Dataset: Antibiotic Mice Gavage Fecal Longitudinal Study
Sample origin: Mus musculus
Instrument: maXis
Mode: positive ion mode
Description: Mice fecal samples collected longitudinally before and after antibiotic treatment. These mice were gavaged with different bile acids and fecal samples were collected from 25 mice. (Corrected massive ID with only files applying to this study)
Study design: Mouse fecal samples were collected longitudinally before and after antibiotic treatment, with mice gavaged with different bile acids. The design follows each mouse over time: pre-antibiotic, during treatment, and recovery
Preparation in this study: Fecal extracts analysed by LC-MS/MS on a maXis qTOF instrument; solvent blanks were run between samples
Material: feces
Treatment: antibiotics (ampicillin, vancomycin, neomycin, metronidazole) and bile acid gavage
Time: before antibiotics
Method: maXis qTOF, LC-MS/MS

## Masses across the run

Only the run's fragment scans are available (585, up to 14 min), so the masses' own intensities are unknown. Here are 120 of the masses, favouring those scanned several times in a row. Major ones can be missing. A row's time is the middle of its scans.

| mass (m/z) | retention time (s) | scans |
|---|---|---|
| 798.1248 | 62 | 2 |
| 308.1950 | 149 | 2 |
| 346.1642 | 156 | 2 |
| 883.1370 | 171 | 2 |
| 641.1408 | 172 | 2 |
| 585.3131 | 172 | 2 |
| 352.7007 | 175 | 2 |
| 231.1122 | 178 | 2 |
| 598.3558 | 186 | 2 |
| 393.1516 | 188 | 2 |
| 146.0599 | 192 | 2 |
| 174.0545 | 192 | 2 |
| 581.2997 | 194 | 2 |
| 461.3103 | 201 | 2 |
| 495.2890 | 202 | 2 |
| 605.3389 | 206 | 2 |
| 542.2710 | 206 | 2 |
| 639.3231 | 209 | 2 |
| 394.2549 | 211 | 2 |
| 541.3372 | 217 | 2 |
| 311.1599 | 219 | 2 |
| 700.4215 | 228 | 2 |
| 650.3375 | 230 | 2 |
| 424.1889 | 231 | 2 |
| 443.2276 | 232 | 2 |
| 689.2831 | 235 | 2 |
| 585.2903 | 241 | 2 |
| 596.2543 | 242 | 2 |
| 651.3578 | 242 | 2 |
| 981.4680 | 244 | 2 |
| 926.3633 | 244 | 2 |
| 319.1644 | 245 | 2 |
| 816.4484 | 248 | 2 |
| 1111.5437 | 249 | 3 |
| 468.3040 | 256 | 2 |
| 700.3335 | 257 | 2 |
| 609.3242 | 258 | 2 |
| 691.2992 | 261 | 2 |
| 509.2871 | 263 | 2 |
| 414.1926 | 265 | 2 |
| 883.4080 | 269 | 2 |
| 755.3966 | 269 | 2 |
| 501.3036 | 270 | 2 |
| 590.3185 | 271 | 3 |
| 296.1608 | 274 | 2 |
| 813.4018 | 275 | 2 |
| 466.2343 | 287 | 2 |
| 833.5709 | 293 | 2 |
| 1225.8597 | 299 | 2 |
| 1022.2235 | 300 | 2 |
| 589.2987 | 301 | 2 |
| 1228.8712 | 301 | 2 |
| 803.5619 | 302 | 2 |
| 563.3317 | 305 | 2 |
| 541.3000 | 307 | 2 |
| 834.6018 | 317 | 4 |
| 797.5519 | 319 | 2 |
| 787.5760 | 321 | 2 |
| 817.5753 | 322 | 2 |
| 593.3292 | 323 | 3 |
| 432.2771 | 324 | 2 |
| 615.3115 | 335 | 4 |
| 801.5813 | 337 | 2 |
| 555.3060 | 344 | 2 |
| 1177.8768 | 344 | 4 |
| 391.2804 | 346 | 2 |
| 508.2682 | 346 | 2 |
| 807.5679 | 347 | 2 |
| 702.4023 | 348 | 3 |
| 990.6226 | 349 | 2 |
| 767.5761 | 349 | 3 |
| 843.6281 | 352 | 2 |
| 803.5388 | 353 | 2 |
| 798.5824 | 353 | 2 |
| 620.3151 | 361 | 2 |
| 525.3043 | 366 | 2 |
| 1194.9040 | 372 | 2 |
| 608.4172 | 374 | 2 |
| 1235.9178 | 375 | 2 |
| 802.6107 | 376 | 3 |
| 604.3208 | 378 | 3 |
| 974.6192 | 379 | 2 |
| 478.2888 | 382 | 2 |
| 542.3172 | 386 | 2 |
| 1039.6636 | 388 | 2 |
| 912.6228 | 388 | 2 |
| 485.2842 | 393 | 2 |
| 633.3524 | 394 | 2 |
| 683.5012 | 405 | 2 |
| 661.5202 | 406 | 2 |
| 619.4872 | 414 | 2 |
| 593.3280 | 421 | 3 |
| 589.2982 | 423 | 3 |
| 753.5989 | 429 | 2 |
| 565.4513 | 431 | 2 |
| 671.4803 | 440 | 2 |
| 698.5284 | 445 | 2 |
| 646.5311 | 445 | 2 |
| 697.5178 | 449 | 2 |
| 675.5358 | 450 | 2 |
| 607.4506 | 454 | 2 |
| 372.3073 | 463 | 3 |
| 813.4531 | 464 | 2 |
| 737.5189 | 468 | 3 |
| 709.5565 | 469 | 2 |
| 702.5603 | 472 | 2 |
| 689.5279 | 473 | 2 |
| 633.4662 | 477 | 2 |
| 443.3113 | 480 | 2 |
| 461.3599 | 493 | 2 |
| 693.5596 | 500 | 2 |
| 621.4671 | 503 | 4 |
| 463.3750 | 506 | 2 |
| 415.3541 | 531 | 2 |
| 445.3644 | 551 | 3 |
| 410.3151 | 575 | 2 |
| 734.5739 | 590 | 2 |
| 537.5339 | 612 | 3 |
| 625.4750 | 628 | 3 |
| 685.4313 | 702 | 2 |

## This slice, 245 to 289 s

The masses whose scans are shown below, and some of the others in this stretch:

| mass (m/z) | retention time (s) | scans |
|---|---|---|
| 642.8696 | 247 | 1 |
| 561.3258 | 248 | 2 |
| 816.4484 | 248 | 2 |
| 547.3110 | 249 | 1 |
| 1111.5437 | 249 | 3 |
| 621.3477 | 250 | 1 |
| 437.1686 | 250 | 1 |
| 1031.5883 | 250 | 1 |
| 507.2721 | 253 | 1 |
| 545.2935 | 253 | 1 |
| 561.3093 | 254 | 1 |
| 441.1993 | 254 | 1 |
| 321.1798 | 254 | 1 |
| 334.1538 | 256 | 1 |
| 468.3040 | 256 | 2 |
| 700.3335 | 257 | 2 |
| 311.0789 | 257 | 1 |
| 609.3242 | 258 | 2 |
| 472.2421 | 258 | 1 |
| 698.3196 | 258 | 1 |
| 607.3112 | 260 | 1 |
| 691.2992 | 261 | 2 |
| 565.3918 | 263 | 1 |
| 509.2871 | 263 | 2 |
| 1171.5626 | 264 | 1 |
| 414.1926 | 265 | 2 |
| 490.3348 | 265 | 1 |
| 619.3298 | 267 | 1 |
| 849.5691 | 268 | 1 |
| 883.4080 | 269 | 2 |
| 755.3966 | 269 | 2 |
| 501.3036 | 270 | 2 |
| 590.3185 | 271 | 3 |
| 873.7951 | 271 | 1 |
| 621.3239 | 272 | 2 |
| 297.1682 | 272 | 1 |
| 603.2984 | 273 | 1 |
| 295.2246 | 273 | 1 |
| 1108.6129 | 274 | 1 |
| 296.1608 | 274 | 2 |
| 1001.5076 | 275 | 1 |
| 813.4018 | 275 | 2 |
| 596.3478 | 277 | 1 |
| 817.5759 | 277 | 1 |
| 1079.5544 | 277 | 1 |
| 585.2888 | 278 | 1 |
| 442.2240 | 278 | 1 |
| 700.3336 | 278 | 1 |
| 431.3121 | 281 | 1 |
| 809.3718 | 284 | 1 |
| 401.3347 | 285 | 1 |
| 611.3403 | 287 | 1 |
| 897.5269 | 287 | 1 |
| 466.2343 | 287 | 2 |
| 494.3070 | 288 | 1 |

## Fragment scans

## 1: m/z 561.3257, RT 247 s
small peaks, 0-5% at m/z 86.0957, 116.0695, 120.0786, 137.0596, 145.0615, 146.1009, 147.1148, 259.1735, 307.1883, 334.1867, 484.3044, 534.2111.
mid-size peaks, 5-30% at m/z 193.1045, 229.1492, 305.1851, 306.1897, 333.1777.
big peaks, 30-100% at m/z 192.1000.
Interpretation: Likely formula C29H44N4O7 ([M+H]+, ion C29H45N4O7+). Estimated probability 0.91.
Annotated peaks:
  305.1851: C17H25N2O3+

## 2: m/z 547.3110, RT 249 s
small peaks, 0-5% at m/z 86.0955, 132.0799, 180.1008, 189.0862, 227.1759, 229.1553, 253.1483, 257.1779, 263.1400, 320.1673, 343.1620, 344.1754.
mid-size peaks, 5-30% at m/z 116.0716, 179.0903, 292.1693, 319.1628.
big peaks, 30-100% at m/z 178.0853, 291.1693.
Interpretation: Likely formula C28H42N4O7 ([M+H]+, ion C28H43N4O7+). Estimated probability 0.77.
Annotated peaks:
  132.0799: C9H10N+
  178.0853: C10H12NO2+
  291.1693: C16H23N2O3+
  292.1693: C20H22NO+

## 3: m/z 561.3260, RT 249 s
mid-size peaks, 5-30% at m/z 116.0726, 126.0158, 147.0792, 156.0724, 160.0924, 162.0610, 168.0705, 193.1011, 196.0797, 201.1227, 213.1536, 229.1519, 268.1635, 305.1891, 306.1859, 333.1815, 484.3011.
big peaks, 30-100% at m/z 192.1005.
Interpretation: Likely formula C29H44N4O7 ([M+H]+, ion C29H45N4O7+). A better scan would help confirm this. Estimated probability 0.87.
Annotated peaks:
  201.1227: C9H17N2O3+
  268.1635: C13H22N3O3+
  305.1891: C22H25O+
  306.1859: C21H24NO+
  333.1815: C18H25N2O4+
  484.3011: C24H42N3O7+ loss of C5H3N

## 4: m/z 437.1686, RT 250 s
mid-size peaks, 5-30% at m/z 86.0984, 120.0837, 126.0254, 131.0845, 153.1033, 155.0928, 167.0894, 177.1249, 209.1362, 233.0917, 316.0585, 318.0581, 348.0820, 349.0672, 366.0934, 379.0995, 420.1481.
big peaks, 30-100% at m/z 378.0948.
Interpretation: Precursor loses C3H9N to 378.0948. Small ions: 131.0845 C10H11+.

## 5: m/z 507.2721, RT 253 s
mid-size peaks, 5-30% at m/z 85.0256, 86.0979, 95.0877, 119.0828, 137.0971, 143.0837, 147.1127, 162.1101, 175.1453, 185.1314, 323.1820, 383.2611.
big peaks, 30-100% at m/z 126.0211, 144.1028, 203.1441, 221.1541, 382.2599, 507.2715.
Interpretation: Not annotated.

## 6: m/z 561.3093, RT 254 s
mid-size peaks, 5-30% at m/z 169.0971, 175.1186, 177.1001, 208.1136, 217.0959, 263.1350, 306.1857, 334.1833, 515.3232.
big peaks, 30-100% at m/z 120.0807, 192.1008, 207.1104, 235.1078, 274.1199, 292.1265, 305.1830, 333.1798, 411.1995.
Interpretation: Small ions: 120.0807 C8H10N+.

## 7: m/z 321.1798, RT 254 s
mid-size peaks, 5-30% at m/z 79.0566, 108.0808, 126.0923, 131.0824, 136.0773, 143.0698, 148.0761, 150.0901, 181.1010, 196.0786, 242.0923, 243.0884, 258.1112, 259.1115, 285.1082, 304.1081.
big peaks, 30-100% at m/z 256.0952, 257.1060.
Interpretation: Small ions: 108.0808 C7H10N+.

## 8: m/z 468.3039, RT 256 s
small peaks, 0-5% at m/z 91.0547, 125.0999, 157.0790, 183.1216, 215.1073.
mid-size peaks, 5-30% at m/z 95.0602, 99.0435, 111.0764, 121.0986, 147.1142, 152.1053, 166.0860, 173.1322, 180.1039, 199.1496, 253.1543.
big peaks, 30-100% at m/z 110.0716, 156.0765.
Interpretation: Likely formula C24H41N3O6 ([M+H]+, ion C24H42N3O6+). A better scan would help confirm this. Estimated probability 0.70.
Possible structures for C24H41N3O6 [M+H]+ (probability):
  CCCCCCCCC1OOC(CCCCCCCC(=O)NC(Cc2cnc[nH]2)C(=O)O)O1 (in silico) 0.13
  none of these 0.87
Annotated peaks:
  91.0547: C7H7+
  95.0602: C5H7N2+
  99.0435: C5H7O2+
  110.0716: C5H8N3+
  156.0765: C6H10N3O2+
  166.0860: C9H12NO2+
  173.1322: C13H17+
  215.1073: C14H15O2+
  253.1543: C13H21N2O3+

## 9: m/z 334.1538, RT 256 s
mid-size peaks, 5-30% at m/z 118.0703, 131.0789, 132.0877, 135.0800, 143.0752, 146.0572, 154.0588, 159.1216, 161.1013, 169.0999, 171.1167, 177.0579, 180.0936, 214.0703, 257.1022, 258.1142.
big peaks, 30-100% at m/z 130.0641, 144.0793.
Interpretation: Likely formula C20H19N3O2 ([M+H]+, ion C20H20N3O2+). Estimated probability 0.80.
Annotated peaks:
  130.0641: C9H8N+
  135.0800: C9H11O+
  169.0999: C13H13+
  171.1167: C13H15+

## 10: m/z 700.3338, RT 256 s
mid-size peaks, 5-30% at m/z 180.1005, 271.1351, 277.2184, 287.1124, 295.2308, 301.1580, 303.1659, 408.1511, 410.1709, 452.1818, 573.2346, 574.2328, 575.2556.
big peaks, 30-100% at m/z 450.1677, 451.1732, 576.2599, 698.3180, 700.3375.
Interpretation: Tentatively CC(CCC(=O)NCCS(=O)(=O)O)C1CCC2C3C(O)CC4CC(OC5OC(CO)C(O)C(O)C5O)CCC4(C)C3CC(O)C12C or a related isomer (C32H55NO12S, [M+Na]+). A better scan would help confirm this. Estimated probability 0.51.
Annotated peaks:
  180.1005: C10H14NO2+
  277.2184: C15H33O2S+
  287.1124: C13H19O7+
  451.1732: C21H32NaO7S+
  452.1818: C15H34NO12S+
  574.2328: C26H40NO11S+
  576.2599: C30H42NO8S+
  700.3375: precursor

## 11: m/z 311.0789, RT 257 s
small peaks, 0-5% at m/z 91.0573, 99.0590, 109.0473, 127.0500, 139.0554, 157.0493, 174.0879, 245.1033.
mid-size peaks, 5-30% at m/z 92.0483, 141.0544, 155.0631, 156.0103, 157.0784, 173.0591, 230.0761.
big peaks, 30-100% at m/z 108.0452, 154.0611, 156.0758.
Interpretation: [M+H]+ of C12H14N4O4S, probably Sulfadimethoxine, COc1cc(NS(=O)(=O)c2ccc(N)cc2)nc(OC)n1. Estimated probability 0.75. Likely class: Benzene and substituted derivatives.
Possible structures for C12H14N4O4S [M+H]+ (probability):
  Sulfadimethoxine, COc1cc(NS(=O)(=O)c2ccc(N)cc2)nc(OC)n1 0.75
  Sulfadoxine, COc1ncnc(NS(=O)(=O)c2ccc(N)cc2)c1OC 0.08
  sulphamoprine, COc1cc(OC)nc(NS(=O)(=O)c2ccc(N)cc2)n1 0.07
  none of these 0.10
Annotated peaks:
  92.0483: C6H6N+ from *c1ccc(N)cc1
  108.0452: C6H6NO+
  127.0500: C5H7N2O2+
  141.0544: C7H9O3+
  154.0611: C6H8N3O2+ from *Nc1cc(OC)nc(OC)n1
  156.0103: C6H6NO2S+ from *S(=O)(=O)c1ccc(N)cc1
  156.0758: C6H10N3O2+ from *Nc1cc(OC)nc(OC)n1

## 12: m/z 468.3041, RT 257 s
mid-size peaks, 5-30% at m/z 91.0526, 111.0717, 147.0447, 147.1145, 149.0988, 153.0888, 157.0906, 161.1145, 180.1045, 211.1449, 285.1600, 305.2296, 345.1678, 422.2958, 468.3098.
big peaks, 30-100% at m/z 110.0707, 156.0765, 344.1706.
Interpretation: Likely formula C24H41N3O6 ([M+H]+, ion C24H42N3O6+). A better scan would help confirm this. Estimated probability 0.71.
Possible structures for C24H41N3O6 [M+H]+ (probability):
  CCCCCCCCC1OOC(CCCCCCCC(=O)NC(Cc2cnc[nH]2)C(=O)O)O1 (in silico) 0.13
  none of these 0.87
Annotated peaks:
  110.0707: C5H8N3+
  147.0447: C9H7O2+
  156.0765: C6H10N3O2+
  211.1449: C11H19N2O2+
  468.3098: precursor

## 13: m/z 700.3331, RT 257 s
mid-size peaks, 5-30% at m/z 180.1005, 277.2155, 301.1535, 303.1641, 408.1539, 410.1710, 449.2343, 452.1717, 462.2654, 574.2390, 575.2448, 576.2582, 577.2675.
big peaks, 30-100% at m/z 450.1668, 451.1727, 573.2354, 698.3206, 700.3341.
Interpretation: Tentatively CC(CCC(=O)NCCS(=O)(=O)O)C1CCC2C3C(O)CC4CC(OC5OC(CO)C(O)C(O)C5O)CCC4(C)C3CC(O)C12C or a related isomer (C32H55NO12S, [M+Na]+). A better scan would help confirm this. Estimated probability 0.51.
Annotated peaks:
  180.1005: C10H14NO2+
  277.2155: C18H29O2+
  408.1539: C13H30NO11S+
  450.1668: C21H31NaO7S+•
  574.2390: C25H43NaO11S+•
  700.3341: precursor

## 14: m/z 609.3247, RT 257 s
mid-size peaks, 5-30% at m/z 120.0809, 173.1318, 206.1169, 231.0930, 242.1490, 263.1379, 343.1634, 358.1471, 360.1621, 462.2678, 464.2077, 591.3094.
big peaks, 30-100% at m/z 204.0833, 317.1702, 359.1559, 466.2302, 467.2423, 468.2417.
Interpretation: Small ions: 173.1318 C13H17+, 120.0809 C8H10N+.

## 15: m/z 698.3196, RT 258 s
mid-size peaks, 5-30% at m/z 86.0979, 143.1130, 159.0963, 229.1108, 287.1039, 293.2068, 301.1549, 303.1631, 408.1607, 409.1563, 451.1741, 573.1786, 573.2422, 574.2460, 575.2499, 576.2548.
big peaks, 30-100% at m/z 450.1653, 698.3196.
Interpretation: Likely formula C35H47N5O8S ([M+H]+, ion C35H48N5O8S+). Estimated probability 0.70.
Possible structures for C35H47N5O8S [M+H]+ (probability):
  C=CC1=C(C)C(Cc2[nH]c(Cc3[nH]c(CC4NC(=O)C(CC)=C4C)c(C)c3CCC(=O)O)c(CCC(=O)NCCS(=O)(=O)O)c2C)NC1=O (in silico) 0.15
  none of these 0.85
Annotated peaks:
  229.1108: C9H17N4OS+
  293.2068: C13H29N2O5+
  409.1563: C23H25N2O3S+
  451.1741: C26H27O7+
  573.2422: C33H37N2O5S+
  698.3196: precursor

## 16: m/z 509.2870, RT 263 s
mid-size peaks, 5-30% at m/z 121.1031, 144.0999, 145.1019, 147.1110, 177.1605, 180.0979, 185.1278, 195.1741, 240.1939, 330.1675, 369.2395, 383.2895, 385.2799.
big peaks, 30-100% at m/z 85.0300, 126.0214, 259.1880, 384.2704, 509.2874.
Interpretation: Likely formula C23H44N2O8S ([M+H]+, ion C23H45N2O8S+). Estimated probability 0.87.
Possible structures for C23H44N2O8S [M+H]+ (probability):
  C[N+](C)(C)CC(CC(=O)[O-])OC(=O)CCCCCCCCCCCCC(=O)NCCS(=O)(=O)O (in silico) 0.22
  none of these 0.78
Annotated peaks:
  126.0214: C2H8NO3S+
  145.1019: C11H13+
  177.1605: C8H21N2O2+
  185.1278: C9H17N2O2+
  195.1741: C13H23O+
  240.1939: C14H26NO2+
  330.1675: C16H26O7+•
  383.2895: C21H39N2O4+
  509.2874: precursor

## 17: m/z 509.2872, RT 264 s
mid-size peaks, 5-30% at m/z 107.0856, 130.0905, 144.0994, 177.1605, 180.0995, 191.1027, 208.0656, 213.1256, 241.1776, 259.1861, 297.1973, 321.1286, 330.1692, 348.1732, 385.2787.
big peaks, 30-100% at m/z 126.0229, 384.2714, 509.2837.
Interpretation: Small ions: 107.0856 C8H11+.

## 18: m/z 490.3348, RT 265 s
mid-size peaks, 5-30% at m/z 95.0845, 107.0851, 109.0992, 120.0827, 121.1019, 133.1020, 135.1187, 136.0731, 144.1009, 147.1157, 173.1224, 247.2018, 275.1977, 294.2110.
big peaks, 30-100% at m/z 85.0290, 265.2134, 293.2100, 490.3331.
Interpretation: Small ions: 133.1020 C10H13+, 121.1019 C9H13+, 107.0851 C8H11+, 85.0290 C4H5O2+.

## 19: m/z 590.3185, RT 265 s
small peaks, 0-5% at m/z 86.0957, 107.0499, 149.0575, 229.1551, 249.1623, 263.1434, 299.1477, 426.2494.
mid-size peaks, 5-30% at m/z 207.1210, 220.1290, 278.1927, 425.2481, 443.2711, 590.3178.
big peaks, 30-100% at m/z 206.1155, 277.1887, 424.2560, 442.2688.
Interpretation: Likely formula C34H43N3O6 ([M+H]+, ion C34H44N3O6+). A better scan would help confirm this. Estimated probability 0.77.
Possible structures for C34H43N3O6 [M+H]+ (probability):
  O=C(CCc1ccc(O)cc1)NCCCCN(CCCNC(=O)CCc1ccc(O)cc1)C(=O)CCc1ccc(O)cc1 (in silico) 0.14
  none of these 0.86
Annotated peaks:
  220.1290: C8H18N3O4+
  424.2560: C22H36N2O6+•
  425.2481: C30H33O2+
  442.2688: C25H36N3O4+
  590.3178: precursor

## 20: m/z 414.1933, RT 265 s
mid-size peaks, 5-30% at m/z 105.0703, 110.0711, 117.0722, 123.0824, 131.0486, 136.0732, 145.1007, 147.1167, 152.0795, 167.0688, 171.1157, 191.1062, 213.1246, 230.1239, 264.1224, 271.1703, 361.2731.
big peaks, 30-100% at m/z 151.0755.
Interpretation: Small ions: 147.1167 C11H15+, 145.1007 C11H13+, 105.0703 C8H9+.

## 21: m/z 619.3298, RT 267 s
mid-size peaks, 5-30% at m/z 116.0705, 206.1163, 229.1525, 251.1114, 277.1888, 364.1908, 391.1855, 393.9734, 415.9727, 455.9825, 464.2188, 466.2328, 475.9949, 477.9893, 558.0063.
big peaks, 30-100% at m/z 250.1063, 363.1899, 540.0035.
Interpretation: Best ion formula, uncertain: C31H47N4O9+. Estimated probability 0.54.
Annotated peaks:
  116.0705: C5H10NO2+
  206.1163: C12H16NO2+
  250.1063: C13H16NO4+
  363.1899: C19H27N2O5+
  391.1855: C20H27N2O6+

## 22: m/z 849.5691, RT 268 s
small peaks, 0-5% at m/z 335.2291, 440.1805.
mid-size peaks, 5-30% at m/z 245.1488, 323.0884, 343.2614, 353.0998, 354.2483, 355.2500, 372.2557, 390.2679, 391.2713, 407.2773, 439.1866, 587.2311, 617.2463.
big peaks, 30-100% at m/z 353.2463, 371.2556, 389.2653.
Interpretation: Composition C48H81O12+; not identified further. Estimated probability 0.93.
Annotated peaks:
  343.2614: C23H35O2+
  353.0998: C20H17O6+
  353.2463: C24H33O2+
  371.2556: C24H35O3+
  407.2773: C24H39O5+

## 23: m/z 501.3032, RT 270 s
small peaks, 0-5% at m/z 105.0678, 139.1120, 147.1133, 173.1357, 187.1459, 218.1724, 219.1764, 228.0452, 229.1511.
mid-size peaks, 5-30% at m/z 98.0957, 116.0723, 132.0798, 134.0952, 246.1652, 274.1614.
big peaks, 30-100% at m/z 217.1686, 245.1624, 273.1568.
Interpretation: Best ion formula, uncertain: C27H41N4O5+. A better scan would help confirm this. Estimated probability 0.66.
Annotated peaks:
  98.0957: C6H12N+
  132.0798: C9H10N+
  134.0952: C9H12N+
  139.1120: C9H15O+
  147.1133: C6H15N2O2+
  217.1686: C14H21N2+

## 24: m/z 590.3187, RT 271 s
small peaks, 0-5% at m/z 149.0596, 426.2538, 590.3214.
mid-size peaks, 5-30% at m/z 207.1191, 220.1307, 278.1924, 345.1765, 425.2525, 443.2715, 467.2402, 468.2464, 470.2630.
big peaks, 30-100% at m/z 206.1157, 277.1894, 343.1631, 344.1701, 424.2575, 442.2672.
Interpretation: Best ion formula, uncertain: C34H44N3O6+. Estimated probability 0.57.
Possible structures for C34H43N3O6 [M+H]+ (probability):
  O=C(CCc1ccc(O)cc1)NCCCCN(CCCNC(=O)CCc1ccc(O)cc1)C(=O)CCc1ccc(O)cc1 (in silico) 0.14
  none of these 0.86
Annotated peaks:
  277.1894: C16H25N2O2+
  343.1631: C19H23N2O4+
  424.2575: C25H34N3O3+
  425.2525: C21H35N3O6+•
  442.2672: C25H36N3O4+
  467.2402: C28H35O6+
  468.2464: C26H34N3O5+
  470.2630: C26H36N3O5+
  590.3214: precursor

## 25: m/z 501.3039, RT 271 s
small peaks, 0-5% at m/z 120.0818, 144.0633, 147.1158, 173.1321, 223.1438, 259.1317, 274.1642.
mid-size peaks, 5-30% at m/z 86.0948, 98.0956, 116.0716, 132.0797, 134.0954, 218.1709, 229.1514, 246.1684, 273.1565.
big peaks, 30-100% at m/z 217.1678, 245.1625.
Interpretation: Best ion formula, uncertain: C27H41N4O5+. A better scan would help confirm this. Estimated probability 0.78.
Annotated peaks:
  98.0956: C6H12N+
  132.0797: C9H10N+
  134.0954: C9H12N+
  173.1321: C13H17+

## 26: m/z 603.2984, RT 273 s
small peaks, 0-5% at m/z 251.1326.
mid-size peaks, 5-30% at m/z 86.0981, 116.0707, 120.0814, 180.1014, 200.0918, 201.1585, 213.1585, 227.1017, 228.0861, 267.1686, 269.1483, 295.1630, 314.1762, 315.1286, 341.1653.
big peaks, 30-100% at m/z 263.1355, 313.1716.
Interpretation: Likely formula C30H42N4O9 ([M+H]+, ion C30H43N4O9+). Estimated probability 0.90.
Annotated peaks:
  116.0707: C5H10NO2+
  120.0814: C8H10N+
  180.1014: C10H14NO2+
  200.0918: C9H14NO4+
  201.1585: C10H21N2O2+
  213.1585: C11H21N2O2+
  227.1017: C10H15N2O4+
  228.0861: C10H14NO5+
  263.1355: C9H19N4O5+
  267.1686: C14H23N2O3+
  269.1483: C13H21N2O4+
  313.1716: C10H25N4O7+
  315.1286: C12H19N4O6+
  341.1653: C11H25N4O8+

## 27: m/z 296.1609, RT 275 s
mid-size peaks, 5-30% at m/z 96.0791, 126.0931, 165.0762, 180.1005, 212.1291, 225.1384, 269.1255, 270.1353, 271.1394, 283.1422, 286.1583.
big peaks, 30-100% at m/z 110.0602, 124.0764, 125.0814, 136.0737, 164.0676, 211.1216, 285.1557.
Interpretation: Small ions: 124.0764 C7H10NO+, 110.0602 C6H8NO+.

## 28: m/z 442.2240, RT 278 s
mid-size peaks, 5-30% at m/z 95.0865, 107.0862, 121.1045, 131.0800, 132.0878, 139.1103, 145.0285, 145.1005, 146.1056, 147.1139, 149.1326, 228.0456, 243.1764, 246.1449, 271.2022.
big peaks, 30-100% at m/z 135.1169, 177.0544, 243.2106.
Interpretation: Small ions: 149.1326 C11H17+, 145.1005 C11H13+, 135.1169 C10H15+, 107.0862 C8H11+.

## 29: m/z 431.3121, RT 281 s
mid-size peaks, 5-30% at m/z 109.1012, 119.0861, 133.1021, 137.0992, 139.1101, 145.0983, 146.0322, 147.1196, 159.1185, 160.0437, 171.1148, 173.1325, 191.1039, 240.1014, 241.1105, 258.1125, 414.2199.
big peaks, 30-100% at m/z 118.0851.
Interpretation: Small ions: 173.1325 C13H17+, 118.0851 C5H12NO2+, 109.1012 C8H13+.

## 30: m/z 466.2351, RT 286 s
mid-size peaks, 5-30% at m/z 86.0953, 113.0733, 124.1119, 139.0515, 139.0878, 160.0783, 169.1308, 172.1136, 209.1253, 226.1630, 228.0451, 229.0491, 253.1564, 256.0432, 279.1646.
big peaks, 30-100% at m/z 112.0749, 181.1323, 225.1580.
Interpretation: Likely formula C23H35N3O5S ([M+H]+, ion C23H36N3O5S+). Estimated probability 0.88.
Annotated peaks:
  86.0953: C5H12N+
  112.0749: C6H10NO+
  124.1119: C8H14N+
  160.0783: C7H14NOS+
  181.1323: C10H17N2O+
  225.1580: C12H21N2O2+
  253.1564: C10H25N2O3S+
  256.0432: C14H10NO2S+
  279.1646: C16H25NOS+•

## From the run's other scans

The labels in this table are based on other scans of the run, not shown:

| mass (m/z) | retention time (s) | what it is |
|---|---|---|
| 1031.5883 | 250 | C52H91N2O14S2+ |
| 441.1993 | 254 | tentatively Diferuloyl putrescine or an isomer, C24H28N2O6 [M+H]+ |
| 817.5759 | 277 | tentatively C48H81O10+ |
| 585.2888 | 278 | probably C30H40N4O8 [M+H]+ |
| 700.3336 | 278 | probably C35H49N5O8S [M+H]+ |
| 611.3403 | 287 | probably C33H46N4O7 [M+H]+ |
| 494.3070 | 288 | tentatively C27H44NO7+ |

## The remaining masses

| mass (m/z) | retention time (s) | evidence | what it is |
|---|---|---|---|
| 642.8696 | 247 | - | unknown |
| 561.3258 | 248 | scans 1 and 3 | probably C29H44N4O7 [M+H]+ |
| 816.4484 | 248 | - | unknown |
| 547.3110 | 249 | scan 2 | probably C28H42N4O7 [M+H]+ |
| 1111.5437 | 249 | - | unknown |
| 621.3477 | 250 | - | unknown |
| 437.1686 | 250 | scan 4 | unknown |
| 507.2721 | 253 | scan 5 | unknown |
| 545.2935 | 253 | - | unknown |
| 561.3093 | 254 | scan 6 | unknown |
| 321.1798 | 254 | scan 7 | unknown |
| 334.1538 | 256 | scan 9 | probably C20H19N3O2 [M+H]+ |
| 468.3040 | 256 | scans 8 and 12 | probably C24H41N3O6 [M+H]+ |
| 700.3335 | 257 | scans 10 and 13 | tentatively CC(CCC(=O)NCCS(=O)(=O)O)C1CCC2C3C(O)CC4CC(OC5OC(CO)C(O)C(O)C5O)CCC4(C)C3CC(O)C12C or an isomer, C32H55NO12S [M+Na]+ |
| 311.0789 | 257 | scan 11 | likely Sulfadimethoxine, C12H14N4O4S [M+H]+, often an added standard |
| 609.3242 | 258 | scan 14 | unknown |
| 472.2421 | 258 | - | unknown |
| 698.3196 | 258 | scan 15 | probably C35H47N5O8S [M+H]+ |
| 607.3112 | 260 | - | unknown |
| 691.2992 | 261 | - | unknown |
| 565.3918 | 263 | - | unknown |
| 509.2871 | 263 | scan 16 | probably C23H44N2O8S [M+H]+ |
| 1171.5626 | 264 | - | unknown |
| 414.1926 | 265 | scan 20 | unknown |
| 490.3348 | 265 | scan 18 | unknown |
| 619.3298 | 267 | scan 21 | tentatively C31H47N4O9+ |
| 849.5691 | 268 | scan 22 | C48H81O12+ |
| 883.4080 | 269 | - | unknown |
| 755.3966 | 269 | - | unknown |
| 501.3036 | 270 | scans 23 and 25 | tentatively C27H41N4O5+ |
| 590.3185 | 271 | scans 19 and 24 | probably C34H43N3O6 [M+H]+ |
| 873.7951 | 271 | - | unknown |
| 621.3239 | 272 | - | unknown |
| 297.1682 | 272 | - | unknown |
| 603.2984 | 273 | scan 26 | probably C30H42N4O9 [M+H]+ |
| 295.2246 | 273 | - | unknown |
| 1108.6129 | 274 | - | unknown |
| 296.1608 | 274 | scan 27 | unknown |
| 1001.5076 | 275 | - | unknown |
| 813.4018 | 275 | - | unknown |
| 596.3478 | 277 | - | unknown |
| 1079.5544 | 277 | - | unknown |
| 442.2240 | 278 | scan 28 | unknown |
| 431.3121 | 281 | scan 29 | unknown |
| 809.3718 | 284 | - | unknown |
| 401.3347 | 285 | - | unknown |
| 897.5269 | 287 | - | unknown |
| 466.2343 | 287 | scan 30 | probably C23H35N3O5S [M+H]+ |